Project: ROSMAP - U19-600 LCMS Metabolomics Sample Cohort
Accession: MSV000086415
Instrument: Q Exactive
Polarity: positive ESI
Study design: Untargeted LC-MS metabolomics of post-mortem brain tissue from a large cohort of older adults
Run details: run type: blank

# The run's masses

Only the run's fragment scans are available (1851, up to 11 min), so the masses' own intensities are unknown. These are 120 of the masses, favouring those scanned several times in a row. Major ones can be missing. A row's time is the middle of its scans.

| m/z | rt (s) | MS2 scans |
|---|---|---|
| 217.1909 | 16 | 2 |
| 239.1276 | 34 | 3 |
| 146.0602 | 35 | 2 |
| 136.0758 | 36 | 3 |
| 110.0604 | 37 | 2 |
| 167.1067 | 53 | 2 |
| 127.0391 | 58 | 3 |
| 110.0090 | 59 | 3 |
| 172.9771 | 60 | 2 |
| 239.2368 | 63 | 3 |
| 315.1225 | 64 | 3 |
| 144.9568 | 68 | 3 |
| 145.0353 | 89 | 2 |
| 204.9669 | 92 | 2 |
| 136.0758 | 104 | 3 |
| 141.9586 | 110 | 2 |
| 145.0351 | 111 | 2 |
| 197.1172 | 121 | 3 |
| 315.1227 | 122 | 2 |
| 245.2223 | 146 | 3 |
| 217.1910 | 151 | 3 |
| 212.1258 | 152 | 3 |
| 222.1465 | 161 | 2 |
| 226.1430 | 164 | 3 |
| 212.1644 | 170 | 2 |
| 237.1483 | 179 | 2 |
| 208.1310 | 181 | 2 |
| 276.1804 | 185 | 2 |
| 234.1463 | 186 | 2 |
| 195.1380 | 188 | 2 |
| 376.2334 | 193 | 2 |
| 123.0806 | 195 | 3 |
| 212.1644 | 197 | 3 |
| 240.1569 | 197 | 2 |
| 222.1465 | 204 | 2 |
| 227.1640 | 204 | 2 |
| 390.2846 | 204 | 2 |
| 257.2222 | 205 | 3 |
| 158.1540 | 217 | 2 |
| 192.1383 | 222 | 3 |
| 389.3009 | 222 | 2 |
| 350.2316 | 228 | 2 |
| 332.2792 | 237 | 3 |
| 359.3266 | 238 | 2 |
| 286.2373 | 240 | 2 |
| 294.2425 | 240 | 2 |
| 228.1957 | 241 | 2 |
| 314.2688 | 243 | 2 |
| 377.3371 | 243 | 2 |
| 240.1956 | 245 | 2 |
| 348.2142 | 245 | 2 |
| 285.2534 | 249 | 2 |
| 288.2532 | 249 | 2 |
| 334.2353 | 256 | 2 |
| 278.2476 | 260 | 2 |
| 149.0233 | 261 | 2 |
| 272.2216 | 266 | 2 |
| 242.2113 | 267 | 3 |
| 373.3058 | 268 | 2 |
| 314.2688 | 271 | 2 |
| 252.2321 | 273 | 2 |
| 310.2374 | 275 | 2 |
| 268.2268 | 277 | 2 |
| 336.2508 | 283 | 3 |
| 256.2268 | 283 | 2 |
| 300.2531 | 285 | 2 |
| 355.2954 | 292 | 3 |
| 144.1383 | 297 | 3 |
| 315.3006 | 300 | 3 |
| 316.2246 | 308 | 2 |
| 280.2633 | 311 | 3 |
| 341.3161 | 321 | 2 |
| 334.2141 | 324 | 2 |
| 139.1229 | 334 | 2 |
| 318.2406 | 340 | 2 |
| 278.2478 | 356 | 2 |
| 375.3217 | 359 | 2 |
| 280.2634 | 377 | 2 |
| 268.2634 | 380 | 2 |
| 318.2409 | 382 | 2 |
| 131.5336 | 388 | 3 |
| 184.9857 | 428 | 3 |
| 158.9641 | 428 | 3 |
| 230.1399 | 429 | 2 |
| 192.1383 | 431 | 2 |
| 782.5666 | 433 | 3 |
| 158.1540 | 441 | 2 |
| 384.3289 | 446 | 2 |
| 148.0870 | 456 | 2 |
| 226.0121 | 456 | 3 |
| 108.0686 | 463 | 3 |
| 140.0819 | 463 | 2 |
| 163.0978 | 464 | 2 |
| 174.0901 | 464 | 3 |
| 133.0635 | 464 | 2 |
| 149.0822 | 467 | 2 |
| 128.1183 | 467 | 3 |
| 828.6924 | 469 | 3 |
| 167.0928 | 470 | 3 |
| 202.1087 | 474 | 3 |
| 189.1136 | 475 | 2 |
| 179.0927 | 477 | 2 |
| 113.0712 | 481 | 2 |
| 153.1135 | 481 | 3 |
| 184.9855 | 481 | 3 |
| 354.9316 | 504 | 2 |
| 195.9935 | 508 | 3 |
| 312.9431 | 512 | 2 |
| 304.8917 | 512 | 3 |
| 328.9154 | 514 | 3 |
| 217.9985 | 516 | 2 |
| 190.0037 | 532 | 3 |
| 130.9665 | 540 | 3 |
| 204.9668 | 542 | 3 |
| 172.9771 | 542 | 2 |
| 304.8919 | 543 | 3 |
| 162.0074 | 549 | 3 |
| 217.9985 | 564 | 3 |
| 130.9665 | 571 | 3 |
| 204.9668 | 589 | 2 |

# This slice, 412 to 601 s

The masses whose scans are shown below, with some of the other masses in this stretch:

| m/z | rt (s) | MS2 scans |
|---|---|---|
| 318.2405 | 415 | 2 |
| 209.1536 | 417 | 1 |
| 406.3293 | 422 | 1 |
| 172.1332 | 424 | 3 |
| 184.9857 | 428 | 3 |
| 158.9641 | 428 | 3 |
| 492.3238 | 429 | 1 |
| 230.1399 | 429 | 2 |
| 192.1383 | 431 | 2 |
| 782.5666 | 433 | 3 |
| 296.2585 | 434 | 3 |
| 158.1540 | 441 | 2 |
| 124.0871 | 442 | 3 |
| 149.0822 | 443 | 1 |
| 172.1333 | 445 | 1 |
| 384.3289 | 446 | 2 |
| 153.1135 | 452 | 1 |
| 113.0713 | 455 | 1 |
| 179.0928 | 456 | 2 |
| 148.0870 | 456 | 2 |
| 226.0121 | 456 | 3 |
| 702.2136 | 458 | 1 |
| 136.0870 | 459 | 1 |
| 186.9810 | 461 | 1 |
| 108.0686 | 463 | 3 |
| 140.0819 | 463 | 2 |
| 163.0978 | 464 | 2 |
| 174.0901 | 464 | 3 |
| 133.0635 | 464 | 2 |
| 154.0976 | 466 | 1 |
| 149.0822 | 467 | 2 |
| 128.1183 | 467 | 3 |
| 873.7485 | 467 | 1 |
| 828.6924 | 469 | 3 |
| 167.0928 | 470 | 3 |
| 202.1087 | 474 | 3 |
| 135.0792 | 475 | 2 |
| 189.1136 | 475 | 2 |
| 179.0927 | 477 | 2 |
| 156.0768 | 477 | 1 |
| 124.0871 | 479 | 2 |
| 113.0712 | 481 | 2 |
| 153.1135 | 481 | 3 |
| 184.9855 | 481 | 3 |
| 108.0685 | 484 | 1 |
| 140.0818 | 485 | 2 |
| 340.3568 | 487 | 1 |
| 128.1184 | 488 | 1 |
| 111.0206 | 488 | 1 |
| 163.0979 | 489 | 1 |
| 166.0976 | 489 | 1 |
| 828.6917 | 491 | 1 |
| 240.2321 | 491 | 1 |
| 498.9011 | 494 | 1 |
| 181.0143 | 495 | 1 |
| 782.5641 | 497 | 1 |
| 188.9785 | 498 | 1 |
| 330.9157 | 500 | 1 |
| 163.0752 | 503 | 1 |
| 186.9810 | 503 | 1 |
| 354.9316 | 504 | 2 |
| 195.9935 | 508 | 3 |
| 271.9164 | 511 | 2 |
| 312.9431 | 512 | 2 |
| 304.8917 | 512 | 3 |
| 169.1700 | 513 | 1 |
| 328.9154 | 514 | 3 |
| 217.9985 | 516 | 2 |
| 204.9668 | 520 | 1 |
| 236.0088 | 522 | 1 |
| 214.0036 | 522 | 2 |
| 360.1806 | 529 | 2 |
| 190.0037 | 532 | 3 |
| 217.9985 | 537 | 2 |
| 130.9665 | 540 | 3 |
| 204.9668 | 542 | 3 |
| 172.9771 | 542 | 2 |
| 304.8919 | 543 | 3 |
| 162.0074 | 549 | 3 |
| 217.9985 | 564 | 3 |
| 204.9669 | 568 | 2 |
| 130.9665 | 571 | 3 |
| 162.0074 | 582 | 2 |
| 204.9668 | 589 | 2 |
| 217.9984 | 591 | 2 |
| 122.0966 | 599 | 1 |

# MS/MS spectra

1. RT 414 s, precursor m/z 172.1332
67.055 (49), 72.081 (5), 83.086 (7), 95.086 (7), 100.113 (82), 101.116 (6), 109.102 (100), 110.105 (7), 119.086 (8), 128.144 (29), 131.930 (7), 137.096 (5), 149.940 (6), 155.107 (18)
Composition C9H18NO2+; not identified further.
Peak formulas, by exact mass: 155.107 C9H15O2+; 137.096 C9H13O+; 119.086 C9H11+; 109.102 C8H13+; 95.086 C7H11+; 83.086 C6H11+; 67.055 C5H7+

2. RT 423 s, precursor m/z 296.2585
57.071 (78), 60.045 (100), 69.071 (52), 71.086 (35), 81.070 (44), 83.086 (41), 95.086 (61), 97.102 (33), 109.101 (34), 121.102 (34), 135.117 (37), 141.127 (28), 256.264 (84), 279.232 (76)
Composition C18H34NO2+; not identified further.
Peak formulas, by exact mass: 141.127 C9H17O+; 135.117 C10H15+; 109.101 C8H13+; 97.102 C7H13+; 95.086 C7H11+; 83.086 C6H11+; 81.070 C6H9+; 71.086 C5H11+; 69.071 C5H9+; 57.071 C4H9+

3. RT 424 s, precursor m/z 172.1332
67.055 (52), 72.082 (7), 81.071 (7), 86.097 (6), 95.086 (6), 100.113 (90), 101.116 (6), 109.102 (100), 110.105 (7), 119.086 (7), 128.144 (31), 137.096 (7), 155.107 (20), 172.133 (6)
Composition C9H18NO2+; not identified further.
Peak formulas, by exact mass: 172.133 C9H18NO2+ precursor; 155.107 C9H15O2+; 137.096 C9H13O+; 119.086 C9H11+; 109.102 C8H13+; 95.086 C7H11+; 81.071 C6H9+; 67.055 C5H7+

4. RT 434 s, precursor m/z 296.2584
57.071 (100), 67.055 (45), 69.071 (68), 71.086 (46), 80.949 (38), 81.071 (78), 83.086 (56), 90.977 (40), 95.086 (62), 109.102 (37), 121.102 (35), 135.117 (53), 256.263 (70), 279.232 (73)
Composition C18H34NO2+; not identified further.
Peak formulas, by exact mass: 279.232 C18H31O2+; 135.117 C10H15+; 109.102 C8H13+; 95.086 C7H11+; 83.086 C6H11+; 81.071 C6H9+; 71.086 C5H11+; 69.071 C5H9+; 67.055 C5H7+; 57.071 C4H9+

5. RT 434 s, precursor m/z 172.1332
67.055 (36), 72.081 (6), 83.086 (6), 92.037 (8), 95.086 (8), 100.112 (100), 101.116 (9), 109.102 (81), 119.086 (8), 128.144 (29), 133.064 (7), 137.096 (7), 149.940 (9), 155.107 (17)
Composition C9H18NO2+; not identified further.
Peak formulas, by exact mass: 155.107 C9H15O2+; 137.096 C9H13O+; 119.086 C9H11+; 109.102 C8H13+; 95.086 C7H11+; 83.086 C6H11+; 67.055 C5H7+

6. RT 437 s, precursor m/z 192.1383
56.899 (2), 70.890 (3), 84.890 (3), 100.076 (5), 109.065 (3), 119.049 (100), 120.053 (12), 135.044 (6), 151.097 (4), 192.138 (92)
Composition C12H18NO+; not identified further. Class: Benzene and substituted derivatives.
Peak formulas, by exact mass: 192.138 C12H18NO+ precursor; 119.049 C8H7O+; 100.076 C5H10NO+

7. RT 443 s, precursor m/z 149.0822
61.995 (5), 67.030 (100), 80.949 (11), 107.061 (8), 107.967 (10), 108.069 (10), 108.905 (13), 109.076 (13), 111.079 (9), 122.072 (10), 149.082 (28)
Ion C7H9N4+, likely [M+H]+ of C7H8N4; structure open.
Structure candidates for C7H8N4 [M+H]+, most likely first: 0.39 (2,6-dimethylpyrimidin-4-yl)cyanamide, Cc1cc(NC#N)nc(C)n1; 0.28 (4,6-Dimethylpyrimidin-2-yl)cyanamide, Cc1cc(C)nc(NC#N)n1; 0.06 5,7-dimethyl-[1,2,4]triazolo[1,5-a]pyrimidine, Cc1cc(C)n2ncnc2n1; 0.27 not listed
Peak formulas, by exact mass: 149.082 C7H9N4+ precursor; 122.072 C6H8N3+; 109.076 C6H9N2+; 107.061 C6H7N2+; 67.030 C3H3N2+

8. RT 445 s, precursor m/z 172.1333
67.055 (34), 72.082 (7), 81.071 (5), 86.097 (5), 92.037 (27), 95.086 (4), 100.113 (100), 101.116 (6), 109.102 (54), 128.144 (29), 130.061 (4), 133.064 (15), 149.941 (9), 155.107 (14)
Composition C9H18NO2+; not identified further.
Peak formulas, by exact mass: 155.107 C9H15O2+; 109.102 C8H13+; 95.086 C7H11+; 81.071 C6H9+; 67.055 C5H7+

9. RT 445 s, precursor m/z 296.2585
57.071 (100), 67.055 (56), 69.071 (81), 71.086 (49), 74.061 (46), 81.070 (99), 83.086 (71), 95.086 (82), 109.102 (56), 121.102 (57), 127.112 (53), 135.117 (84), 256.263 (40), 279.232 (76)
Composition C18H34NO2+; not identified further.
Peak formulas, by exact mass: 135.117 C10H15+; 127.112 C8H15O+; 109.102 C8H13+; 95.086 C7H11+; 83.086 C6H11+; 81.070 C6H9+; 74.061 C3H8NO+; 71.086 C5H11+; 69.071 C5H9+; 67.055 C5H7+; 57.071 C4H9+

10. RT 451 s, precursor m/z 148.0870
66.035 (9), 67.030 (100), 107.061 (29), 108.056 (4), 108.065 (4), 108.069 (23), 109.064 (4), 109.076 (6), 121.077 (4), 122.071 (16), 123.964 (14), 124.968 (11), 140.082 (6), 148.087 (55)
Best ion formula, uncertain: C8H10N3+.
Structure candidates for C8H9N3 [M+H]+, most likely first: 0.11 5,7-dimethylimidazo[1,2-a]pyrimidine, Cc1cc(C)n2ccnc2n1; 0.89 not listed
Peak formulas, by exact mass: 148.087 C8H10N3+ precursor; 122.071 C6H8N3+; 109.076 C6H9N2+; 108.069 C6H8N2+•; 107.061 C6H7N2+; 67.030 C3H3N2+; 66.035 C4H4N+

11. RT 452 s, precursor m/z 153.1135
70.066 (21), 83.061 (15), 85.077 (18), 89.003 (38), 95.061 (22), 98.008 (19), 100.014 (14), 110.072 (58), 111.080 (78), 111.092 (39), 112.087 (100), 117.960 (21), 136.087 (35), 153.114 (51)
Composition C7H13N4+; not identified further.
Peak formulas, by exact mass: 153.114 C7H13N4+ precursor; 136.087 C7H10N3+; 112.087 C5H10N3+; 111.092 C6H11N2+; 110.072 C5H8N3+; 95.061 C5H7N2+; 85.077 C4H9N2+; 83.061 C4H7N2+; 70.066 C4H8N+

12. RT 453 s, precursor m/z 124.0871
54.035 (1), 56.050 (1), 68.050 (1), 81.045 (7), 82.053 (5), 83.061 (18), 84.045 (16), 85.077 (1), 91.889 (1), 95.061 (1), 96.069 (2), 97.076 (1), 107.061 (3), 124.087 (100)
Composition C6H10N3+; not identified further.
Peak formulas, by exact mass: 124.087 C6H10N3+ precursor; 107.061 C6H7N2+; 97.076 C5H9N2+; 95.061 C5H7N2+; 83.061 C4H7N2+; 81.045 C4H5N2+; 68.050 C4H6N+; 56.050 C3H6N+; 54.035 C3H4N+

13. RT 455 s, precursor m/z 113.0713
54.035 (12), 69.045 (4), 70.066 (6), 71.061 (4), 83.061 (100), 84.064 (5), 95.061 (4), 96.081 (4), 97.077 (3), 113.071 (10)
Composition C5H9N2O+; not identified further.
Structure candidates for C5H8N2O [M+H]+, most likely first: 0.24 2H-pyrimidin-1-ylmethanol, OCN1C=CC=NC1; 0.03 N#CCCN1COC1 (in silico); 0.73 not listed
Peak formulas, by exact mass: 113.071 C5H9N2O+ precursor; 83.061 C4H7N2+; 70.066 C4H8N+; 54.035 C3H4N+

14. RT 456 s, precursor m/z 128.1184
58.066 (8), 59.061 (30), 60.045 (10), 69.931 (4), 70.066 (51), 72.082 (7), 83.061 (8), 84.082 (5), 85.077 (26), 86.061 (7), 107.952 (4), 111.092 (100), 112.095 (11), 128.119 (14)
Composition C6H14N3+; not identified further.
Structure candidates for C6H13N3 [M+H]+, most likely first: 0.10 2-(2-methyl-4,5-dihydroimidazol-1-yl)ethanamine, CC1=NCCN1CCN; 0.90 not listed
Peak formulas, by exact mass: 128.119 C6H14N3+ precursor; 111.092 C6H11N2+; 85.077 C4H9N2+; 84.082 C5H10N+; 83.061 C4H7N2+; 72.082 C4H10N+; 70.066 C4H8N+; 59.061 C2H7N2+; 58.066 C3H8N+

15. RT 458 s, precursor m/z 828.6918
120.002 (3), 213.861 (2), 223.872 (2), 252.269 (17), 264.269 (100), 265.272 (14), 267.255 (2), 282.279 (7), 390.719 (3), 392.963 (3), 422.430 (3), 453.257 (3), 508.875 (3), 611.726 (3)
[M+H]+ of HexCer 42:1;O3, C48H93NO9.
Peak formulas, by exact mass: 282.279 C18H36NO+; 264.269 C18H34N+; 252.269 C17H34N+

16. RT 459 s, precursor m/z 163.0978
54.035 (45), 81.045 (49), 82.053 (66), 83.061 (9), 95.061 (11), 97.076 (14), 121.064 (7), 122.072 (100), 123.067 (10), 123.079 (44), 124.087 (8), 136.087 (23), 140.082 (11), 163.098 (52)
Composition C8H11N4+; not identified further.
Peak formulas, by exact mass: 163.098 C8H11N4+ precursor; 136.087 C7H10N3+; 124.087 C6H10N3+; 123.079 C6H9N3+•; 123.067 C5H7N4+; 122.072 C6H8N3+; 97.076 C5H9N2+; 95.061 C5H7N2+; 83.061 C4H7N2+; 81.045 C4H5N2+; 54.035 C3H4N+

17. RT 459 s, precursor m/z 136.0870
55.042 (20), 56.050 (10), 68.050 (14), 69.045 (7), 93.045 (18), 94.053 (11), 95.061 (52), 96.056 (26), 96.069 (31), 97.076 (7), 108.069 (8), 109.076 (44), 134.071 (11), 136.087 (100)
Composition C7H10N3+; not identified further.
Peak formulas, by exact mass: 136.087 C7H10N3+ precursor; 109.076 C6H9N2+; 108.069 C6H8N2+•; 97.076 C5H9N2+; 96.056 C4H6N3+; 95.061 C5H7N2+; 94.053 C5H6N2+•; 93.045 C5H5N2+; 69.045 C3H5N2+; 68.050 C4H6N+; 56.050 C3H6N+

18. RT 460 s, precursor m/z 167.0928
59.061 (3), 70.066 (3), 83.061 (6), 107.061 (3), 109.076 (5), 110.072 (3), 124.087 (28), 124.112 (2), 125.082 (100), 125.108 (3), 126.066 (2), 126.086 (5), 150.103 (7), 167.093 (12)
Ion C7H11N4O+, likely [M+H]+ of C7H10N4O; structure open. Class: Organonitrogen compounds.
Structure candidates for C7H10N4O [M+H]+, most likely first: 0.06 CC(=O)Nc1nc(C)nc(C)n1 (in silico); 0.05 CC(=O)Nc1nnc(C)c(C)n1 (in silico); 0.04 N-[6-(methylamino)pyrimidin-4-yl]acetamide, CNc1cc(NC(C)=O)ncn1; 0.85 not listed
Peak formulas, by exact mass: 167.093 C7H11N4O+ precursor; 125.082 C5H9N4+; 124.087 C6H10N3+; 109.076 C6H9N2+; 83.061 C4H7N2+

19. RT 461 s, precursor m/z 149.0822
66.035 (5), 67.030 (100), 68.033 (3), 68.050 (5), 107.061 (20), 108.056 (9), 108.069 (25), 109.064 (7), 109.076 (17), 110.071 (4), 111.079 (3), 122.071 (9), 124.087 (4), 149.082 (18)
Composition C7H9N4+; not identified further.
Peak formulas, by exact mass: 149.082 C7H9N4+ precursor; 122.071 C6H8N3+; 110.071 C5H8N3+; 109.076 C6H9N2+; 108.069 C6H8N2+•; 108.056 C5H6N3+; 107.061 C6H7N2+; 68.050 C4H6N+; 67.030 C3H3N2+; 66.035 C4H4N+

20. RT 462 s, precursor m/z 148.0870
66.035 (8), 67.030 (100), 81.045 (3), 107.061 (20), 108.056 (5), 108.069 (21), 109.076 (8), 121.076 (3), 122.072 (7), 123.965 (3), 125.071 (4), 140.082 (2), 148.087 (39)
Best ion formula, uncertain: C8H10N3+.
Peak formulas, by exact mass: 148.087 C8H10N3+ precursor; 122.072 C6H8N3+; 109.076 C6H9N2+; 108.069 C6H8N2+•; 108.056 C5H6N3+; 107.061 C6H7N2+; 67.030 C3H3N2+; 66.035 C4H4N+

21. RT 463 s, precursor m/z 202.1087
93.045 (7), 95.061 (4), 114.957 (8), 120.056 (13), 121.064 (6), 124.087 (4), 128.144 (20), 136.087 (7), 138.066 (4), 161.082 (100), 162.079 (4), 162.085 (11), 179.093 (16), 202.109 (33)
Composition C10H12N5+; not identified further.
Peak formulas, by exact mass: 202.109 C10H12N5+ precursor; 161.082 C8H9N4+; 136.087 C7H10N3+; 124.087 C6H10N3+; 120.056 C6H6N3+; 95.061 C5H7N2+; 93.045 C5H5N2+

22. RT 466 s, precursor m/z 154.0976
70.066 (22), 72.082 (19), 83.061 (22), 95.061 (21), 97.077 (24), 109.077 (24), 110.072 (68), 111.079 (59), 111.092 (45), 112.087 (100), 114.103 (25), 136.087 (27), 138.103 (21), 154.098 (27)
[M+H]+ of C7H11N3O; best candidate, uncertain: N-Acetylhistamine, CC(=O)NCCc1c[nH]cn1.
Structure candidates for C7H11N3O [M+H]+, most likely first: 0.57 N-Acetylhistamine, CC(=O)NCCc1c[nH]cn1; 0.43 not listed
Peak formulas, by exact mass: 154.098 C7H12N3O+ precursor; 136.087 C7H10N3+; 112.087 C5H10N3+; 111.092 C6H11N2+; 110.072 C5H8N3+; 109.077 C6H9N2+; 97.077 C5H9N2+; 95.061 C5H7N2+; 83.061 C4H7N2+; 72.082 C4H10N+; 70.066 C4H8N+

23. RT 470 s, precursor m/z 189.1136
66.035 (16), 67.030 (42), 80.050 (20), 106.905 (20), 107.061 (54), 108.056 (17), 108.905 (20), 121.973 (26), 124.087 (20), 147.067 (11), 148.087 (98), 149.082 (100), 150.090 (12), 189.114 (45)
Best ion formula, uncertain: C10H13N4+.
Peak formulas, by exact mass: 189.114 C10H13N4+ precursor; 150.090 C7H10N4+•; 149.082 C7H9N4+; 148.087 C8H10N3+; 147.067 C7H7N4+; 124.087 C6H10N3+; 108.056 C5H6N3+; 107.061 C6H7N2+; 80.050 C5H6N+; 67.030 C3H3N2+; 66.035 C4H4N+

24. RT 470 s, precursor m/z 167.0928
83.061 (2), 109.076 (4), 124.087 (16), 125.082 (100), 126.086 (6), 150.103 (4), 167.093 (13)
Composition C7H11N4O+; not identified further. Class: Organonitrogen compounds.
Peak formulas, by exact mass: 167.093 C7H11N4O+ precursor; 125.082 C5H9N4+; 124.087 C6H10N3+

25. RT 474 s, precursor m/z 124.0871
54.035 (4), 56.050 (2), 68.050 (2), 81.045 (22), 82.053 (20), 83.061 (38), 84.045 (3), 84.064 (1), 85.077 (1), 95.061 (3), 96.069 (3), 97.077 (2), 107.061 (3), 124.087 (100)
Composition C6H10N3+; not identified further.
Peak formulas, by exact mass: 124.087 C6H10N3+ precursor; 107.061 C6H7N2+; 97.077 C5H9N2+; 95.061 C5H7N2+; 83.061 C4H7N2+; 81.045 C4H5N2+; 68.050 C4H6N+; 56.050 C3H6N+; 54.035 C3H4N+

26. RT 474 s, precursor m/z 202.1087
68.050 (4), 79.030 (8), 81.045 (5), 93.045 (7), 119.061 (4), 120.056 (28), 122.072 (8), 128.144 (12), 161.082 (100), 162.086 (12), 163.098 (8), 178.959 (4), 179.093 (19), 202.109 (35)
Composition C10H12N5+; not identified further.
Peak formulas, by exact mass: 202.109 C10H12N5+ precursor; 163.098 C8H11N4+; 161.082 C8H9N4+; 122.072 C6H8N3+; 120.056 C6H6N3+; 119.061 C7H7N2+; 93.045 C5H5N2+; 81.045 C4H5N2+; 79.030 C4H3N2+; 68.050 C4H6N+

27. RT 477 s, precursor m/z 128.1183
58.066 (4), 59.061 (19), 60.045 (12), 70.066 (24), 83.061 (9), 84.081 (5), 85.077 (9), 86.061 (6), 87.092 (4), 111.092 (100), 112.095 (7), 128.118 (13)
Composition C6H14N3+; not identified further.
Structure candidates for C6H13N3 [M+H]+, most likely first: 0.10 2-(2-methyl-4,5-dihydroimidazol-1-yl)ethanamine, CC1=NCCN1CCN; 0.90 not listed
Peak formulas, by exact mass: 128.118 C6H14N3+ precursor; 111.092 C6H11N2+; 85.077 C4H9N2+; 84.081 C5H10N+; 83.061 C4H7N2+; 70.066 C4H8N+; 59.061 C2H7N2+; 58.066 C3H8N+

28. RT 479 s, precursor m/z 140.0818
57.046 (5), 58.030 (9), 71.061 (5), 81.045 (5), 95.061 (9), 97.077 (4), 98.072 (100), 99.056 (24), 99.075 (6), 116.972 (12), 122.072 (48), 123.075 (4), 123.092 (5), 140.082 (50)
Ion C6H10N3O+, likely [M+H]+ of C6H9N3O; structure open.
Peak formulas, by exact mass: 140.082 C6H10N3O+ precursor; 122.072 C6H8N3+; 99.056 C4H7N2O+; 98.072 C4H8N3+; 95.061 C5H7N2+; 81.045 C4H5N2+; 71.061 C3H7N2+; 58.030 C2H4NO+; 57.046 C2H5N2+

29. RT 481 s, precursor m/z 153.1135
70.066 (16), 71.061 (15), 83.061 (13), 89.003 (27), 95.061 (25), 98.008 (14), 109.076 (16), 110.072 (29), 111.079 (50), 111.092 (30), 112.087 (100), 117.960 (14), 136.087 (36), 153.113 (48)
Composition C7H13N4+; not identified further.
Peak formulas, by exact mass: 153.113 C7H13N4+ precursor; 136.087 C7H10N3+; 112.087 C5H10N3+; 111.092 C6H11N2+; 110.072 C5H8N3+; 109.076 C6H9N2+; 95.061 C5H7N2+; 83.061 C4H7N2+; 71.061 C3H7N2+; 70.066 C4H8N+

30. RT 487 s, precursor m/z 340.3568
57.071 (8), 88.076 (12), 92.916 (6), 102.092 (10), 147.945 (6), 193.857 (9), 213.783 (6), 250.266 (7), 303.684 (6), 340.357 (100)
Best ion formula, uncertain: C22H46NO+.
Peak formulas, by exact mass: 340.357 C22H46NO+ precursor; 102.092 C5H12NO+; 88.076 C4H10NO+; 57.071 C4H9+

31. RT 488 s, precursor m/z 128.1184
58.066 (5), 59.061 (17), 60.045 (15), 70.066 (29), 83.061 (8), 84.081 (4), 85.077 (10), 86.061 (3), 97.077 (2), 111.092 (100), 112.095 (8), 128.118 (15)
Composition C6H14N3+; not identified further.
Structure candidates for C6H13N3 [M+H]+, most likely first: 0.10 2-(2-methyl-4,5-dihydroimidazol-1-yl)ethanamine, CC1=NCCN1CCN; 0.90 not listed
Peak formulas, by exact mass: 128.118 C6H14N3+ precursor; 111.092 C6H11N2+; 85.077 C4H9N2+; 83.061 C4H7N2+; 70.066 C4H8N+; 59.061 C2H7N2+; 58.066 C3H8N+

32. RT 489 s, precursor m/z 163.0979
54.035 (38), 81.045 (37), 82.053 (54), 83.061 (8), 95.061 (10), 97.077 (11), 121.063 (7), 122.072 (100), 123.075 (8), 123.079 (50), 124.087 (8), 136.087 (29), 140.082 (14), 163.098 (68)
Composition C8H11N4+; not identified further.
Peak formulas, by exact mass: 163.098 C8H11N4+ precursor; 136.087 C7H10N3+; 124.087 C6H10N3+; 123.079 C6H9N3+•; 122.072 C6H8N3+; 97.077 C5H9N2+; 95.061 C5H7N2+; 83.061 C4H7N2+; 81.045 C4H5N2+; 54.035 C3H4N+

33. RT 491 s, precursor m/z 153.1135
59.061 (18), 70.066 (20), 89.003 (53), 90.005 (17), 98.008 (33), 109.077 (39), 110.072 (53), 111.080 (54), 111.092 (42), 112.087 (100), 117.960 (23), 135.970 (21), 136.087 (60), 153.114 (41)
Composition C7H13N4+; not identified further.
Peak formulas, by exact mass: 153.114 C7H13N4+ precursor; 136.087 C7H10N3+; 112.087 C5H10N3+; 111.092 C6H11N2+; 110.072 C5H8N3+; 109.077 C6H9N2+; 70.066 C4H8N+; 59.061 C2H7N2+

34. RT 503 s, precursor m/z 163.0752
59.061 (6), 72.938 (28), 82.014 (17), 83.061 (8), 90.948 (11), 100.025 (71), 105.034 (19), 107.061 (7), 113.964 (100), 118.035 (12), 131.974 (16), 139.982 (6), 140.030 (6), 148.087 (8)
Best ion formula, uncertain: C10H11O2+. The call may need more than this one scan. Much of the strong signal is not assigned to this ion.

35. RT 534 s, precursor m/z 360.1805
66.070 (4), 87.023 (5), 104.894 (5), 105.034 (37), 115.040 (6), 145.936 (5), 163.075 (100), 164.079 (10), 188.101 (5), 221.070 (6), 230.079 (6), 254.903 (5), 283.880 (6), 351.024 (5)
[M+NH4]+ of C20H22O5; best candidate, uncertain: Di(propylene glycol) dibenzoate, CC(COCC(C)OC(=O)c1ccccc1)OC(=O)c1ccccc1. Class: Benzene and substituted derivatives.
Structure candidates for C20H22O5 [M+NH4]+, most likely first: 0.61 Di(propylene glycol) dibenzoate, CC(COCC(C)OC(=O)c1ccccc1)OC(=O)c1ccccc1; 0.14 2-(2-benzoyloxypropoxy)propyl benzoate, CC(COC(=O)c1ccccc1)OCC(C)OC(=O)c1ccccc1; 0.06 2-(1-benzoyloxypropan-2-yloxy)propyl benzoate, CC(COC(=O)c1ccccc1)OC(C)COC(=O)c1ccccc1; 0.04 3-(3-benzoyloxypropoxy)propyl benzoate, O=C(OCCCOCCCOC(=O)c1ccccc1)c1ccccc1; 0.15 not listed
Peak formulas, by exact mass: 163.075 C10H11O2+; 115.040 C5H7O3+; 105.034 C7H5O+

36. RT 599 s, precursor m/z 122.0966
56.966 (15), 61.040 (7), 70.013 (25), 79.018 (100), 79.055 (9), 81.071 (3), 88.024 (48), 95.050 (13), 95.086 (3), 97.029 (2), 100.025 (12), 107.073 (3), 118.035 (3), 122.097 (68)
Best ion formula, uncertain: C8H12N+. The call may need more than this one scan. Much of the strong signal is not assigned to this ion.

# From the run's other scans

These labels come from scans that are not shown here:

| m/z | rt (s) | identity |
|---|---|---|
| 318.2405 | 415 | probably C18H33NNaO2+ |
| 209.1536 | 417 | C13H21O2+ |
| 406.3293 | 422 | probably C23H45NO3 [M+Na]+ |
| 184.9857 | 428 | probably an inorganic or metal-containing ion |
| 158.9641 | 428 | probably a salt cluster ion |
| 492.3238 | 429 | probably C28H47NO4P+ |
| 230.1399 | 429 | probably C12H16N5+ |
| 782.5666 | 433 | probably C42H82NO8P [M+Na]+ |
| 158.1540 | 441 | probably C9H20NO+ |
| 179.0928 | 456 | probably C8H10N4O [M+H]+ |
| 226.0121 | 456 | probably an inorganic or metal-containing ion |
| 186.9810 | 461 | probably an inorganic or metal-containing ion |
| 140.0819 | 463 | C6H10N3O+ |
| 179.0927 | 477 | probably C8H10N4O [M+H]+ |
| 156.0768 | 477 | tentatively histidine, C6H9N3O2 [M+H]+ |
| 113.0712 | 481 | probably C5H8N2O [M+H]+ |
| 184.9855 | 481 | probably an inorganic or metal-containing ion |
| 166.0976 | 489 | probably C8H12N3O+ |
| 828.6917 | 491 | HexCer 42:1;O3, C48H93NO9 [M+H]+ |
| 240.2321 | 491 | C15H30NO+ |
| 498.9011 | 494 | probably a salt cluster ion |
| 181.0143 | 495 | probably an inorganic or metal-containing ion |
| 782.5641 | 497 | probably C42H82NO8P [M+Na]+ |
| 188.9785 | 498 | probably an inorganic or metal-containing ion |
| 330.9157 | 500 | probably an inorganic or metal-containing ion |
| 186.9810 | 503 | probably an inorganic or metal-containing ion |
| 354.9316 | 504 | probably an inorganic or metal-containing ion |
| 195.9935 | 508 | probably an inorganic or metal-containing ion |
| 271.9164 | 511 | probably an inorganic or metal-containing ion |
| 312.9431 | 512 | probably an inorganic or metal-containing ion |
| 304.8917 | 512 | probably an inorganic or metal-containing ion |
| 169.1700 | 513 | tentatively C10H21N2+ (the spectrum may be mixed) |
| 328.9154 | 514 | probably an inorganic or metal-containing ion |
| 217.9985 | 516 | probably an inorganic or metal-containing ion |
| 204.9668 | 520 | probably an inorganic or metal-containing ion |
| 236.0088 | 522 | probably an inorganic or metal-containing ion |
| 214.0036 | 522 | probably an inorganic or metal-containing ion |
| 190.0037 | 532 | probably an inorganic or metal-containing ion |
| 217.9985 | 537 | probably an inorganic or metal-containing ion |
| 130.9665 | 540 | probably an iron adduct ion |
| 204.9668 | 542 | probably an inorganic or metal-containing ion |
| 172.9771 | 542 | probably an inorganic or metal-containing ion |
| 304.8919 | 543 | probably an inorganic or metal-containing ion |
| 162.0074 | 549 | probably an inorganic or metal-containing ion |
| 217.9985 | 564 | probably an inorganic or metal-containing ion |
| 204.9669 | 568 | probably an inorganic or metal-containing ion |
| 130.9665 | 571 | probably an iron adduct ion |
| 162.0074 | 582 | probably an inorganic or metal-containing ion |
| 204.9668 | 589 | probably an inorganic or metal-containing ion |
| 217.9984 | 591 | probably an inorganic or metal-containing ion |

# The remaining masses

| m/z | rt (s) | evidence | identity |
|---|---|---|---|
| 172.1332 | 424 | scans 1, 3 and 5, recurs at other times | C9H18NO2+ (perhaps background, or a peak's tail) |
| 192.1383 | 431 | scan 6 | C12H18NO+ |
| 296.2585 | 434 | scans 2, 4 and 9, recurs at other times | C18H34NO2+ (perhaps background, or a peak's tail) |
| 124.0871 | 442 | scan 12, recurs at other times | C6H10N3+ (perhaps background, or a peak's tail) |
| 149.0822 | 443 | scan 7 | probably C7H8N4 [M+H]+ |
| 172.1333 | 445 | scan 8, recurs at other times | C9H18NO2+ (perhaps background, or a peak's tail) |
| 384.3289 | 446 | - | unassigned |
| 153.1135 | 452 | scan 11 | C7H13N4+ |
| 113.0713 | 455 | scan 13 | C5H9N2O+ |
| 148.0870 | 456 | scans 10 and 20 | tentatively C8H10N3+ |
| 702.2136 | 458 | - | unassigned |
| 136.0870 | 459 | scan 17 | C7H10N3+ |
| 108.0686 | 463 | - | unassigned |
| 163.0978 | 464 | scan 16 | C8H11N4+ |
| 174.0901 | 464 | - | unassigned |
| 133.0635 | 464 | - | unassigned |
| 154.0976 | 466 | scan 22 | tentatively N-Acetylhistamine, C7H11N3O [M+H]+ |
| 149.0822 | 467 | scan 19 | C7H9N4+ |
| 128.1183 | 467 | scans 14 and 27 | C6H14N3+ |
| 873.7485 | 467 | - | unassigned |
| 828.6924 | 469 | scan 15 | HexCer 42:1;O3, C48H93NO9 [M+H]+ |
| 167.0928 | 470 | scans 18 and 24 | probably C7H10N4O [M+H]+ |
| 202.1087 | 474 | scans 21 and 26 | C10H12N5+ |
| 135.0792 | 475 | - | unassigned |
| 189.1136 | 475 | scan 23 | tentatively C10H13N4+ |
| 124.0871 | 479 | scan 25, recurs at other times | C6H10N3+ (perhaps background, or a peak's tail) |
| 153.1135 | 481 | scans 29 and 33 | C7H13N4+ |
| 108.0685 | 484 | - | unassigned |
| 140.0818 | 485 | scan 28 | probably C6H9N3O [M+H]+ |
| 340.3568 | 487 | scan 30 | tentatively C22H46NO+ |
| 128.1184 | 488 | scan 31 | C6H14N3+ |
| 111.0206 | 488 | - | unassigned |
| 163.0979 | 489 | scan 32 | C8H11N4+ |
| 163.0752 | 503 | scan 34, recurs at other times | tentatively C10H11O2+ (the spectrum may be mixed) (perhaps background, or a peak's tail) |
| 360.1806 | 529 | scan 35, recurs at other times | tentatively Di(propylene glycol) dibenzoate, C20H22O5 [M+NH4]+, usually a lab contaminant (perhaps background, or a peak's tail) |
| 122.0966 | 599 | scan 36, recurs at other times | tentatively C8H12N+ (the spectrum may be mixed) (perhaps background, or a peak's tail) |